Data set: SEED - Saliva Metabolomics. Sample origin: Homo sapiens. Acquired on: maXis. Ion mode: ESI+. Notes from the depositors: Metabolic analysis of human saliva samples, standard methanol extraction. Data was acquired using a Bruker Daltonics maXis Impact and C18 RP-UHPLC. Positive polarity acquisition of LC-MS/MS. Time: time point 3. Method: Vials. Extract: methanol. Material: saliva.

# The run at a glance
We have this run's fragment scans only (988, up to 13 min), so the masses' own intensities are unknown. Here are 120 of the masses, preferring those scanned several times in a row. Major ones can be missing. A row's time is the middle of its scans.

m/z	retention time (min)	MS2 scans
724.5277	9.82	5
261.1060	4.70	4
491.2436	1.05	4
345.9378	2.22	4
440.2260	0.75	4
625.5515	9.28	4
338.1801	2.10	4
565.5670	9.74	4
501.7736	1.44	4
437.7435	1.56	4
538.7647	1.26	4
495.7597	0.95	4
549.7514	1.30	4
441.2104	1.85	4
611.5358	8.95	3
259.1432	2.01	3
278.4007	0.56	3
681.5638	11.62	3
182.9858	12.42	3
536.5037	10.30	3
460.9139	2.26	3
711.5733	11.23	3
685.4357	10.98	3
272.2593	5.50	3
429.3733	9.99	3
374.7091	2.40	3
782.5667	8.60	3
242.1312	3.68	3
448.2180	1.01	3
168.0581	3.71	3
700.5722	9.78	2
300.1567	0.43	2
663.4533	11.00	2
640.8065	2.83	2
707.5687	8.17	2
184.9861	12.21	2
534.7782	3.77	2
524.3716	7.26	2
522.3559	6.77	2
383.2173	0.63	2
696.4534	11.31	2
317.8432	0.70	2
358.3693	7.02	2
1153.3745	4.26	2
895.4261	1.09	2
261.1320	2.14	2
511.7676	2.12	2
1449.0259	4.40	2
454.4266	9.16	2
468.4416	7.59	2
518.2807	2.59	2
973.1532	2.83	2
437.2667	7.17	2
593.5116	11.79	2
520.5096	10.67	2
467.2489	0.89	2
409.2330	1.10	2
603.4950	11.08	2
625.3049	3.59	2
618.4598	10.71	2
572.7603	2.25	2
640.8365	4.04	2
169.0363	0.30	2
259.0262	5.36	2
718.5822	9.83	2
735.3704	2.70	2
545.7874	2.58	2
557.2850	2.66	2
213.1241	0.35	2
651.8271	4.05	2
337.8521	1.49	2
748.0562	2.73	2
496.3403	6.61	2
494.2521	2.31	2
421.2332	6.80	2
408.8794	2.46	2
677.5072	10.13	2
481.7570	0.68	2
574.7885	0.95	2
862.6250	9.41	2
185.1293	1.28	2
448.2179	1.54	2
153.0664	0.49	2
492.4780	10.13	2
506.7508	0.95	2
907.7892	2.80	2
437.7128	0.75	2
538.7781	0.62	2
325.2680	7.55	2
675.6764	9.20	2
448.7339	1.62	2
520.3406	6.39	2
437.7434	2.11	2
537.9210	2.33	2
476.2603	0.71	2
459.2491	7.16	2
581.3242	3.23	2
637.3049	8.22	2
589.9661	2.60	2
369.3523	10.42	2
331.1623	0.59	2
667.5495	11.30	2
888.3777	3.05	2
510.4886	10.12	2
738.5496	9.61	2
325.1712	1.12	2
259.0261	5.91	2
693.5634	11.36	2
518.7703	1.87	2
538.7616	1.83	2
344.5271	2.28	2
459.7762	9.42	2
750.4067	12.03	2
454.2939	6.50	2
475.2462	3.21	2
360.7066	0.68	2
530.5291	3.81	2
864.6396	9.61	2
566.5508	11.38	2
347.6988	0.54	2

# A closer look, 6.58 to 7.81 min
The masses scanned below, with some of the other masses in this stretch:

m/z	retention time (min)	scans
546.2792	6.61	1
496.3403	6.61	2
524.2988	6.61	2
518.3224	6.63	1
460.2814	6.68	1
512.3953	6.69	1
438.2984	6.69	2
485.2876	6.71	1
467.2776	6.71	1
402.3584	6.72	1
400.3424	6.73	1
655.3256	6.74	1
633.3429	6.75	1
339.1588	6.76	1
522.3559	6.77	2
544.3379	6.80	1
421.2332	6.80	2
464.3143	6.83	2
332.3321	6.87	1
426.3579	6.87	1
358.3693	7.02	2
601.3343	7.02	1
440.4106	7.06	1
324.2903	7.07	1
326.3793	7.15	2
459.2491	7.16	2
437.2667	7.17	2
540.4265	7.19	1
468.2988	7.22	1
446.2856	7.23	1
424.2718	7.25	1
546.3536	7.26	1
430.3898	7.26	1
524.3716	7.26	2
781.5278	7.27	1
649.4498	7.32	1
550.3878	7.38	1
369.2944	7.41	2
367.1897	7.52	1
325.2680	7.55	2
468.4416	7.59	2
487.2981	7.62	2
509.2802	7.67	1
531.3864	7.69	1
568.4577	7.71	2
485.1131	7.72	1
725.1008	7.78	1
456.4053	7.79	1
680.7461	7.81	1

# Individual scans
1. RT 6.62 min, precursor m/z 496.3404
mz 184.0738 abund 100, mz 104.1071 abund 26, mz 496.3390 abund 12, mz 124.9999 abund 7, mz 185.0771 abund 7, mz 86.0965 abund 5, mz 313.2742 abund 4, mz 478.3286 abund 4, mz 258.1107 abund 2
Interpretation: Fragments are those of a lysophosphatidylcholine. Mass fits LPC 16:0, C24H50NO7P, as [M+H]+. The spectrum gives chain length, not branching or attachment site.
Fragment ions: 86.0965 C5H12N+ | 104.1071 C5H14NO+ | 124.9999 C2H6O4P+ | 184.0738 C5H15NO4P+ | 313.2742 C19H37O3+ | 496.3390 C24H51NO7P+ (precursor)

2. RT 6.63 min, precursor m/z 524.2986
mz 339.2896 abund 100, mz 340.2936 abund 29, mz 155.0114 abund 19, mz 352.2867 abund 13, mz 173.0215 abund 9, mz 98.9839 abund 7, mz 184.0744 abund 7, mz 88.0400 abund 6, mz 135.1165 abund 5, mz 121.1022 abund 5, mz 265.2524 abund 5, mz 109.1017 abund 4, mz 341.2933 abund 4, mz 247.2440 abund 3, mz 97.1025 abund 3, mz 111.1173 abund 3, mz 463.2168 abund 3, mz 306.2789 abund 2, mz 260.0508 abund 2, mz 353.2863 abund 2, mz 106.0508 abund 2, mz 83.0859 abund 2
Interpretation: C24H46NO9P, [M+H]+: LPS 18:1 or an isomer (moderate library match). Double-bond position and branching are not determined. Class: lysophosphatidylserine.
Fragment ions: 88.0400 C3H6NO2+ | 98.9839 H4O4P+ | 106.0508 C3H8NO3+ | 109.1017 C8H13+ | 121.1022 C9H13+ | 155.0114 C3H8O5P+ | 173.0215 C3H10O6P+ | 265.2524 C18H33O+ | 339.2896 C21H39O3+ | 352.2867 C21H38NO3+

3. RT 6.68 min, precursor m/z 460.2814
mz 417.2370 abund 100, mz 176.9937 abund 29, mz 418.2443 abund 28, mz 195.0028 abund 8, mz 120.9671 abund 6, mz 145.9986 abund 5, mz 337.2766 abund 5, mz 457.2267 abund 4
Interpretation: Tentatively the lipid LPE O-16:1 (C21H44NO6P, [M+Na]+). Estimated probability 0.54.
Fragment ions: 145.9986 C2H6NNaO3P+ | 176.9937 C3H7NaO5P+ | 195.0028 C3H9NaO6P+ | 417.2370 C19H39NaO6P+ loss of C2H5N

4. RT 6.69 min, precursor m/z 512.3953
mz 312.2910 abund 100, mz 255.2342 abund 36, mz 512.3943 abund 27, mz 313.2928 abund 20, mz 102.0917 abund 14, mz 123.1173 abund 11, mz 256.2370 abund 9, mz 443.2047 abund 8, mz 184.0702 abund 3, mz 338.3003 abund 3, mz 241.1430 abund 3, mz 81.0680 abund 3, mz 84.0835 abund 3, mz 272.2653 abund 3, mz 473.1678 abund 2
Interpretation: C29H54NO6+; most likely C29H53NO6 as [M+H]+. No structure assigned. Estimated probability 0.75.
Chance of each structure for C29H53NO6 [M+H]+: CCCCCCCCCCCCCC(=O)OCCN1C(C)(C)CC(OC(=O)CCC(=O)O)CC1(C)C (in silico) 17% | other 83%
Fragment ions: 102.0917 C5H12NO+ | 123.1173 C9H15+ | 255.2342 C16H31O2+ | 312.2910 C19H38NO2+ | 512.3943 C29H54NO6+ (precursor)

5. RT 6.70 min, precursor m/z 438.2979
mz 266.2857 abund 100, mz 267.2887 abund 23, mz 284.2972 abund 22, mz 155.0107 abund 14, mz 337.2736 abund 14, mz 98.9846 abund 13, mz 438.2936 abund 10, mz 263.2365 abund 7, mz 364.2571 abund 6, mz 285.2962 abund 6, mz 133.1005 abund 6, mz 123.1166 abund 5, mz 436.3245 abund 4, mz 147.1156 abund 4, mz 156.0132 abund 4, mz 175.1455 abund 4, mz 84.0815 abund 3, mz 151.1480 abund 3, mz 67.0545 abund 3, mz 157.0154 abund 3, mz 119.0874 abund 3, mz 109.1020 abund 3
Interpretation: Comes out with scan 3, and the two masses fit one molecule, C21H44NO6P, as [M+Na]+ there and [M+H]+ here. Tentative: LPE O-16:1 (C21H44NO6P, [M+H]+). Class: ether lysophosphatidylethanolamine.
Fragment ions: 84.0815 C5H10N+ | 98.9846 H4O4P+ | 109.1020 C8H13+ | 155.0107 C3H8O5P+ | 266.2857 C18H36N+ | 284.2972 C18H38NO+

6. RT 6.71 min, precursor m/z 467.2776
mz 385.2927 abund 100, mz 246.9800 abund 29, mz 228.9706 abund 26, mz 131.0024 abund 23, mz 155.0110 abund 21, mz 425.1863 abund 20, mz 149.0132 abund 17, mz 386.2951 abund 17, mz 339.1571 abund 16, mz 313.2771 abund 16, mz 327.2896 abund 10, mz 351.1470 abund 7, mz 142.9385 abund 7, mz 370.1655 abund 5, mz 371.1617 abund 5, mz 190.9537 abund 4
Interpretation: Composition C22H44O8P+; not identified further. This scan alone may not settle the call.

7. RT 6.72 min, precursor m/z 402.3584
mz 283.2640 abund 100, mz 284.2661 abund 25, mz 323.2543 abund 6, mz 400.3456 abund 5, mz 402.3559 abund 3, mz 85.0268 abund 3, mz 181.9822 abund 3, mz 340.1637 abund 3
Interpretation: Tentative composition C23H48NO4+. Estimated probability 0.78.
Chance of each structure: 2-hexadecanoyloxyethyl-bis(2-hydroxyethyl)-methylazanium, CCCCCCCCCCCCCCCC(=O)OCC[N+](C)(CCO)CCO as [M]+ 49% | 2-[2-[2-(methylamino)ethoxy]ethoxy]ethyl hexadecanoate, CCCCCCCCCCCCCCCC(=O)OCCOCCOCCNC as [M+H]+ 6% | other 45%
Fragment ions: 283.2640 C18H35O2+ | 402.3559 C23H48NO4+ (precursor)

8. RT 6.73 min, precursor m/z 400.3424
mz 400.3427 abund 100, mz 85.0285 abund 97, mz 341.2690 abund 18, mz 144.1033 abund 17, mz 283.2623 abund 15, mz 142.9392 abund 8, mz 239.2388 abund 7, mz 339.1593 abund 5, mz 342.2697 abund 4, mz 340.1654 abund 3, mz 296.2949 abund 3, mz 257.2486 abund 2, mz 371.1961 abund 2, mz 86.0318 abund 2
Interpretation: Lipid: CAR 16:0 (C23H45NO4, [M+H]+). Branching and the place of the chain on the backbone are not determined.
Fragment ions: 85.0285 C4H5O2+ | 144.1033 C7H14NO2+ | 239.2388 C16H31O+ | 283.2623 C18H35O2+ | 341.2690 C20H37O4+ loss of C3H9N | 400.3427 C23H46NO4+ (precursor)

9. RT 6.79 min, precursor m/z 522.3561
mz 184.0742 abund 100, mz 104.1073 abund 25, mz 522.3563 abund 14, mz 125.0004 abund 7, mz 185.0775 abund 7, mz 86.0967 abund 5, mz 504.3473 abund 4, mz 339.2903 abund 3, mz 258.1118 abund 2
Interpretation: Level 3: LPC 18:1 | C26H52NO7P | [M+H]+. Double-bond position and branching are not determined.
Fragment ions: 86.0967 C5H12N+ | 104.1073 C5H14NO+ | 125.0004 C2H6O4P+ | 184.0742 C5H15NO4P+ | 522.3563 C26H53NO7P+ (precursor)

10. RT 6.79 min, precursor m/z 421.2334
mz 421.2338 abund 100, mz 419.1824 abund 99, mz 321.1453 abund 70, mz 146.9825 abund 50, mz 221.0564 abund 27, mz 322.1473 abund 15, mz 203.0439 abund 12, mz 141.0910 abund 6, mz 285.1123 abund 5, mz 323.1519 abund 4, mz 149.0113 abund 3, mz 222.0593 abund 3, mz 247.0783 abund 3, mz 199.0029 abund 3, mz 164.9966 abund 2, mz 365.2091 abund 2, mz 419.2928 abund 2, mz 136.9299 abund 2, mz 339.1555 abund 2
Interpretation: C18H39NaO7P+; most likely C18H39O7P as [M+Na]+. No structure assigned. Estimated probability 0.92. Class: Organic phosphoric acids and derivatives.
Chance of each structure for C18H39O7P [M+Na]+: Tri(butoxyethyl)phosphate, CCCCOCCOP(=O)(OCCOCCCC)OCCOCCCC 16% | other 84%
Fragment ions: 141.0910 C8H13O2+ | 146.9825 C2H5NaO4P+ | 203.0439 C6H13NaO4P+ | 221.0564 C6H15NaO5P+ | 285.1123 C10H22O7P+ | 321.1453 C12H27NaO6P+ | 421.2338 C18H39NaO7P+ (precursor)

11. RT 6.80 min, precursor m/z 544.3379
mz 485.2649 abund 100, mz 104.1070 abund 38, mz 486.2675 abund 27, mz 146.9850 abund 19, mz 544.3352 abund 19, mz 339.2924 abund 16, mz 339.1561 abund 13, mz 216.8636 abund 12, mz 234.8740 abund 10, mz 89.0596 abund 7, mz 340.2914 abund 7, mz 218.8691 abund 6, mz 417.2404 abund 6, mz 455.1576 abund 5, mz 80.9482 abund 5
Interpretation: Appears at about the same time as scan 9, and together they fit one molecule, C26H52NO7P, as [M+H]+ there and [M+Na]+ here. The ion is then C26H52NNaO7P+.
Fragment ions: 104.1070 C5H14NO+ | 146.9850 C4H4O4P+ | 339.2924 C21H39O3+ | 485.2649 C23H43NaO7P+ loss of C3H9N | 544.3352 C26H52NNaO7P+ (precursor)

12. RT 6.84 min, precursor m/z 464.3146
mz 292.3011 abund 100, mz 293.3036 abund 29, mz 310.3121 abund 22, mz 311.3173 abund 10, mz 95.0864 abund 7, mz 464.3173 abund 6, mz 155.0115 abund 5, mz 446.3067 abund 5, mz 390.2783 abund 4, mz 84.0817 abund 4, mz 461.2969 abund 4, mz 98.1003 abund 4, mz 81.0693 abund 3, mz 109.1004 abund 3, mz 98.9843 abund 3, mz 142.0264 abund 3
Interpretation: C23H47NO6P+; most likely C23H46NO6P as [M+H]+. No structure assigned. Estimated probability 0.99. Class: Glycerophospholipids.
Chance of each structure for C23H46NO6P [M+H]+: CCCCCC=CCC=CCCCCCCCCNCCOP(=O)(O)OCC(O)CO (in silico) 14% | other 86%
Fragment ions: 84.0817 C5H10N+ | 95.0864 C7H11+ | 155.0115 C3H8O5P+ | 292.3011 C20H38N+ | 310.3121 C20H40NO+ | 390.2783 C20H41NO4P+ loss of C3H6O2 | 446.3067 C23H45NO5P+ loss of H2O | 464.3173 C23H47NO6P+ (precursor)

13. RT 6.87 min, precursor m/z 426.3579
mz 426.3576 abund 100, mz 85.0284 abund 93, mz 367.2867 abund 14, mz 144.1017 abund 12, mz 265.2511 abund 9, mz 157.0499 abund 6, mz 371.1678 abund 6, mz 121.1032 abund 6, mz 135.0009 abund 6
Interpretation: Lipid: CAR 18:1 (C25H47NO4, [M+H]+). Double-bond position and branching are not determined.
Fragment ions: 85.0284 C4H5O2+ | 144.1017 C7H14NO2+ | 157.0499 C7H9O4+ | 367.2867 C22H39O4+ loss of C3H9N | 426.3576 C25H48NO4+ (precursor)

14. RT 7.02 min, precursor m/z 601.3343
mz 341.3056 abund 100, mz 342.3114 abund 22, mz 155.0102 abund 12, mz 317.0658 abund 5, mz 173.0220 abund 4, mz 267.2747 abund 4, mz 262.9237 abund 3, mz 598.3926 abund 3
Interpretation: Probably LPI 18:0, C27H53O12P, as [M+H]+. Estimated probability 0.77.
Fragment ions: 155.0102 C3H8O5P+ | 173.0220 C3H10O6P+ | 341.3056 C21H41O3+

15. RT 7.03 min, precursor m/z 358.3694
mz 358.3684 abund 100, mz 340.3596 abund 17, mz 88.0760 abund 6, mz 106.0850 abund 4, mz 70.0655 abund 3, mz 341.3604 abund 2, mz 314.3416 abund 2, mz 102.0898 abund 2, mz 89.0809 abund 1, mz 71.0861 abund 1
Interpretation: Composition C22H48NO2+; not identified further. Estimated probability 1.00.
Fragment ions: 71.0861 C5H11+ | 314.3416 C20H44NO+ loss of C2H4O | 340.3596 C22H46NO+ loss of H2O | 358.3684 C22H48NO2+ (precursor)

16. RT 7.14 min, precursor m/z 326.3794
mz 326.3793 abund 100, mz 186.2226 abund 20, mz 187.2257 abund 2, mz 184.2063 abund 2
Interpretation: Didecyl-dimethylammonium, CCCCCCCCCC[N+](C)(C)CCCCCCCCCC or a close isomer (C22H48N, [M]+). Estimated probability 0.96. Class: Organonitrogen compounds.
Fragment ions: 184.2063 C12H26N+ | 186.2226 C12H28N+ | 326.3793 C22H48N+ (precursor)

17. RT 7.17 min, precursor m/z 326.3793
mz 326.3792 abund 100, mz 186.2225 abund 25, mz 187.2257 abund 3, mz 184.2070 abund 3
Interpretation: Didecyl-dimethylammonium, CCCCCCCCCC[N+](C)(C)CCCCCCCCCC or a close isomer (C22H48N, [M]+). Estimated probability 0.96. Class: Organonitrogen compounds.
Fragment ions: 184.2070 C12H26N+ | 186.2225 C12H28N+ | 326.3792 C22H48N+ (precursor)

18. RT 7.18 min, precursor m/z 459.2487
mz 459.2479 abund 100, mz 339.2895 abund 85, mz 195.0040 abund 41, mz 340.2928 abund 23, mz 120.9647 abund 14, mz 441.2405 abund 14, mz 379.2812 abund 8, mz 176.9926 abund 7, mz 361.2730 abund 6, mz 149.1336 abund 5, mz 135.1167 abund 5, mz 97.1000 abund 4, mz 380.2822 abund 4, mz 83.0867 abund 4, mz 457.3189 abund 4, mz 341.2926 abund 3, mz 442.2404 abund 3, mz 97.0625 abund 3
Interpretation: [M+Na]+ of C21H41O7P. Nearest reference: LPA 18:1; the fit is partial. Class: lysophosphatidic acid.
Fragment ions: 176.9926 C3H7NaO5P+ | 195.0040 C3H9NaO6P+ | 339.2895 C19H40NaO3+ | 361.2730 C21H38NaO3+ loss of H3PO4 | 379.2812 C21H40NaO4+ loss of HPO3 | 441.2405 C21H39NaO6P+ loss of H2O | 459.2479 C21H41NaO7P+ (precursor)

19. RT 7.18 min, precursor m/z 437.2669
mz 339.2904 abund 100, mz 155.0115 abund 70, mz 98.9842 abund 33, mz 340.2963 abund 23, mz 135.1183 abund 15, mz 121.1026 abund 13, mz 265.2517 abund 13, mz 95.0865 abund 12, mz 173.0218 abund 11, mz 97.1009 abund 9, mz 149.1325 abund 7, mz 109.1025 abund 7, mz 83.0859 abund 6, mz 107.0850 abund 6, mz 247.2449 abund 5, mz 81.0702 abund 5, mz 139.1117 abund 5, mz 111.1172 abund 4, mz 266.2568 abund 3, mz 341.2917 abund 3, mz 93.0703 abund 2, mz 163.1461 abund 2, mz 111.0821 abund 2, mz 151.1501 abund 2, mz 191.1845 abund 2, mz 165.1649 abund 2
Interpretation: Elutes with scan 18, and together they fit one molecule, C21H41O7P, as [M+Na]+ there and [M+H]+ here. Lipid LPA 18:1 (C21H41O7P, [M+H]+), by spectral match. Double-bond position and branching are not determined. (lysophosphatidic acid).
Fragment ions: 81.0702 C6H9+ | 83.0859 C6H11+ | 93.0703 C7H9+ | 95.0865 C7H11+ | 97.1009 C7H13+ | 98.9842 H4O4P+ | 107.0850 C8H11+ | 109.1025 C8H13+ | 111.1172 C8H15+ | 121.1026 C9H13+ | 135.1183 C10H15+ | 149.1325 C11H17+ | 155.0115 C3H8O5P+ | 173.0218 C3H10O6P+ | 265.2517 C18H33O+ | 339.2904 C21H39O3+ loss of H3PO4

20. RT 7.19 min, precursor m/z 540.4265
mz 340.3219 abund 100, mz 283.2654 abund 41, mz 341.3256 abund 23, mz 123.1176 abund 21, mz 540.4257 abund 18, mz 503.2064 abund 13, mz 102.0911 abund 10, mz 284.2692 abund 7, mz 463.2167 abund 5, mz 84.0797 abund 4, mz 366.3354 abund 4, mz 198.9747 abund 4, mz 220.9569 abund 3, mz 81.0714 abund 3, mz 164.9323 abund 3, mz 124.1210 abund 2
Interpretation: C31H58NO6+; most likely C31H57NO6 as [M+H]+. No structure assigned. Estimated probability 0.80. Class: Fatty Acyls.
Chance of each structure for C31H57NO6 [M+H]+: CCCCCCCCCCCCCCCC(=O)OCCN1C(C)(C)CC(OC(=O)CCC(=O)O)CC1(C)C (in silico) 23% | other 77%
Fragment ions: 102.0911 C5H12NO+ | 123.1176 C9H15+ | 283.2654 C18H35O2+ | 340.3219 C21H42NO2+ | 366.3354 C23H44NO2+ | 540.4257 C31H58NO6+ (precursor)

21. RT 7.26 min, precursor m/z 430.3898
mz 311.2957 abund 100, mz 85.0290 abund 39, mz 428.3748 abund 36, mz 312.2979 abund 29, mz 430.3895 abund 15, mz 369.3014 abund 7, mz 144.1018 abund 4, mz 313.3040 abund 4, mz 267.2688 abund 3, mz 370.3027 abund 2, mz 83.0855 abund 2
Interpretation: Tentative composition C25H52NO4+. Estimated probability 0.69.
Chance of each structure for C25H52NO4 [M]+: bis(2-hydroxyethyl)-methyl-(2-octadecanoyloxyethyl)azanium, CCCCCCCCCCCCCCCCCC(=O)OCC[N+](C)(CCO)CCO 21% | other 79%
Fragment ions: 85.0290 C4H5O2+ | 144.1018 C7H14NO2+ | 311.2957 C20H39O2+ | 430.3895 C25H52NO4+ (precursor)

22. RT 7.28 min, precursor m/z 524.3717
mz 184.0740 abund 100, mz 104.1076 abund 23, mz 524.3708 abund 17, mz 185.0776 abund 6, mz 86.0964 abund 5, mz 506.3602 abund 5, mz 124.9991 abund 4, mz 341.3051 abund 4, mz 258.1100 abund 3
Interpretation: Lipid: LPC 18:0 (C26H54NO7P, [M+H]+). The spectrum gives chain length, not branching or attachment site.
Fragment ions: 86.0964 C5H12N+ | 104.1076 C5H14NO+ | 184.0740 C5H15NO4P+ | 341.3051 C21H41O3+ | 506.3602 C26H53NO6P+ loss of H2O | 524.3708 C26H55NO7P+ (precursor)

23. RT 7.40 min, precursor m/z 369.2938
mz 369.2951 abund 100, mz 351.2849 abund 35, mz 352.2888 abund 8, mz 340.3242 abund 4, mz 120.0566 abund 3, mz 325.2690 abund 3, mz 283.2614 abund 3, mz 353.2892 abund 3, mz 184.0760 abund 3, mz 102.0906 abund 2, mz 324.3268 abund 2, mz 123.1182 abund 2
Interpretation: Ranked ion formulas (unconfirmed): C21H41N2OS+ 0.27. Losses from the precursor: H2O to 351.2849. By mass alone: 123.1182 C9H15+.

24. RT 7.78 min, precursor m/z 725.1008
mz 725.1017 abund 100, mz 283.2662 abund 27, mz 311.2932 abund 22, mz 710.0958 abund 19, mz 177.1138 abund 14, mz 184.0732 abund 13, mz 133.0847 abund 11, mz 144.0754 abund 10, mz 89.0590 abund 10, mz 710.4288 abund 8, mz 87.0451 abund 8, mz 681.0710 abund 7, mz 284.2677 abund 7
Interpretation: By mass alone: 89.0590 C4H9O2+, 87.0451 C4H7O2+.

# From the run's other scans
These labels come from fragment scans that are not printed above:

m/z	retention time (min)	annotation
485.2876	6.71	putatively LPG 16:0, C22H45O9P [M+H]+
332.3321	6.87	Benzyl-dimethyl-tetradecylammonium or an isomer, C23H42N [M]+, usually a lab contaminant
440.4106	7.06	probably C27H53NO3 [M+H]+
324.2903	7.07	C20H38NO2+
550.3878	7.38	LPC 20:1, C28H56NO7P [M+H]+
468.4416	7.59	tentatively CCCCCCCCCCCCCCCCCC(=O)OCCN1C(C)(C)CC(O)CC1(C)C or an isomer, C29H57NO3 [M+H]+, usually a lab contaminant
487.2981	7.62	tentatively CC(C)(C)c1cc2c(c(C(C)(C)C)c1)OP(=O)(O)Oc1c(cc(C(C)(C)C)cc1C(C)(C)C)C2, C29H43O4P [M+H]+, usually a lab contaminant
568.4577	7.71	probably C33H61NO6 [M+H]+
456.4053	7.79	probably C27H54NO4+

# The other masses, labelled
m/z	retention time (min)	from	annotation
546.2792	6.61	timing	probably [M+Na]+ of the molecule that gives 524.2988 (tentatively LPS 18:1 or an isomer)
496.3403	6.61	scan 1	LPC 16:0, C24H50NO7P [M+H]+
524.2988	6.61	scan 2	tentatively LPS 18:1 or an isomer, C24H46NO9P [M+H]+
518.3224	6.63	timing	probably [M+Na]+ of the molecule that gives 496.3403 (LPC 16:0)
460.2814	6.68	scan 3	tentatively LPE O-16:1, C21H44NO6P [M+Na]+
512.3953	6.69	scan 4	probably C29H53NO6 [M+H]+
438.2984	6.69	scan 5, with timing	tentatively LPE O-16:1 or an isomer, C21H44NO6P [M+H]+, though it may just be [M+K]+ of the molecule that gives 400.3424 (CAR 16:0)
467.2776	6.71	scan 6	probably C22H44O8P+
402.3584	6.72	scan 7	tentatively C23H48NO4+
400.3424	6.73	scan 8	CAR 16:0, C23H45NO4 [M+H]+
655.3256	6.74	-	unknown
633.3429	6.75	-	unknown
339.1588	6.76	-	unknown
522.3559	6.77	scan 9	LPC 18:1, C26H52NO7P [M+H]+
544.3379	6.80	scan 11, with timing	probably [M+Na]+ of the molecule that gives 522.3559 (LPC 18:1)
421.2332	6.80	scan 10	probably C18H39O7P [M+Na]+
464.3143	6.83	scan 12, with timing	probably C23H46NO6P [M+H]+, though it may just be [M+K]+ of the molecule that gives 426.3579 (CAR 18:1)
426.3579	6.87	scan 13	CAR 18:1, C25H47NO4 [M+H]+
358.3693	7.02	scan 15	C22H48NO2+
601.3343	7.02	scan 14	likely LPI 18:0, C27H53O12P [M+H]+
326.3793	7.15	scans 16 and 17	Didecyl-dimethylammonium or an isomer, C22H48N [M]+, usually a lab contaminant
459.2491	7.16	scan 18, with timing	probably [M+Na]+ of the molecule that gives 437.2667 (putatively LPA 18:1)
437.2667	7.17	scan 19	putatively LPA 18:1, C21H41O7P [M+H]+
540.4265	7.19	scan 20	probably C31H57NO6 [M+H]+
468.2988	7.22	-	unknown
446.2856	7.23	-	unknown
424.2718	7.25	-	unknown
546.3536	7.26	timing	probably [M+Na]+ of the molecule that gives 524.3716 (LPC 18:0)
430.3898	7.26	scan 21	tentatively C25H52NO4+
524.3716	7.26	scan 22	LPC 18:0, C26H54NO7P [M+H]+
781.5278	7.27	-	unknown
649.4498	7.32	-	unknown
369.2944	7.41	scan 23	unknown
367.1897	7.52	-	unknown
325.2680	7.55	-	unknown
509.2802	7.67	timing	probably [M+Na]+ of the molecule that gives 487.2981 (C29H43O4P), usually a lab contaminant
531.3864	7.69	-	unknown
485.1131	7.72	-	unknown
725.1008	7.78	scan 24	unknown
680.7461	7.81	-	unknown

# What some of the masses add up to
- At 6.61 min, 2 masses probably come from one molecule, LPC 16:0 (C24H50NO7P): 496.3403 [M+H]+ and 518.3224 [M+Na]+.
- At 6.61 min, 2 masses probably come from one molecule, tentatively LPS 18:1 or an isomer (C24H46NO9P): 524.2988 [M+H]+ and 546.2792 [M+Na]+.
- At 6.77 min, 2 masses probably come from one molecule, LPC 18:1 (C26H52NO7P): 522.3559 [M+H]+ and 544.3379 [M+Na]+.
- At 7.17 min, 2 masses probably come from one molecule, putatively LPA 18:1 (C21H41O7P): 437.2667 [M+H]+ and 459.2491 [M+Na]+.
- At 7.26 min, 2 masses probably come from one molecule, LPC 18:0 (C26H54NO7P): 524.3716 [M+H]+ and 546.3536 [M+Na]+.
- At 7.62 min, 2 masses probably come from one molecule, tentatively CC(C)(C)c1cc2c(c(C(C)(C)C)c1)OP(=O)(O)Oc1c(cc(C(C)(C)C)cc1C(C)(C)C)C2 (C29H43O4P), usually a lab contaminant: 487.2981 [M+H]+ and 509.2802 [M+Na]+.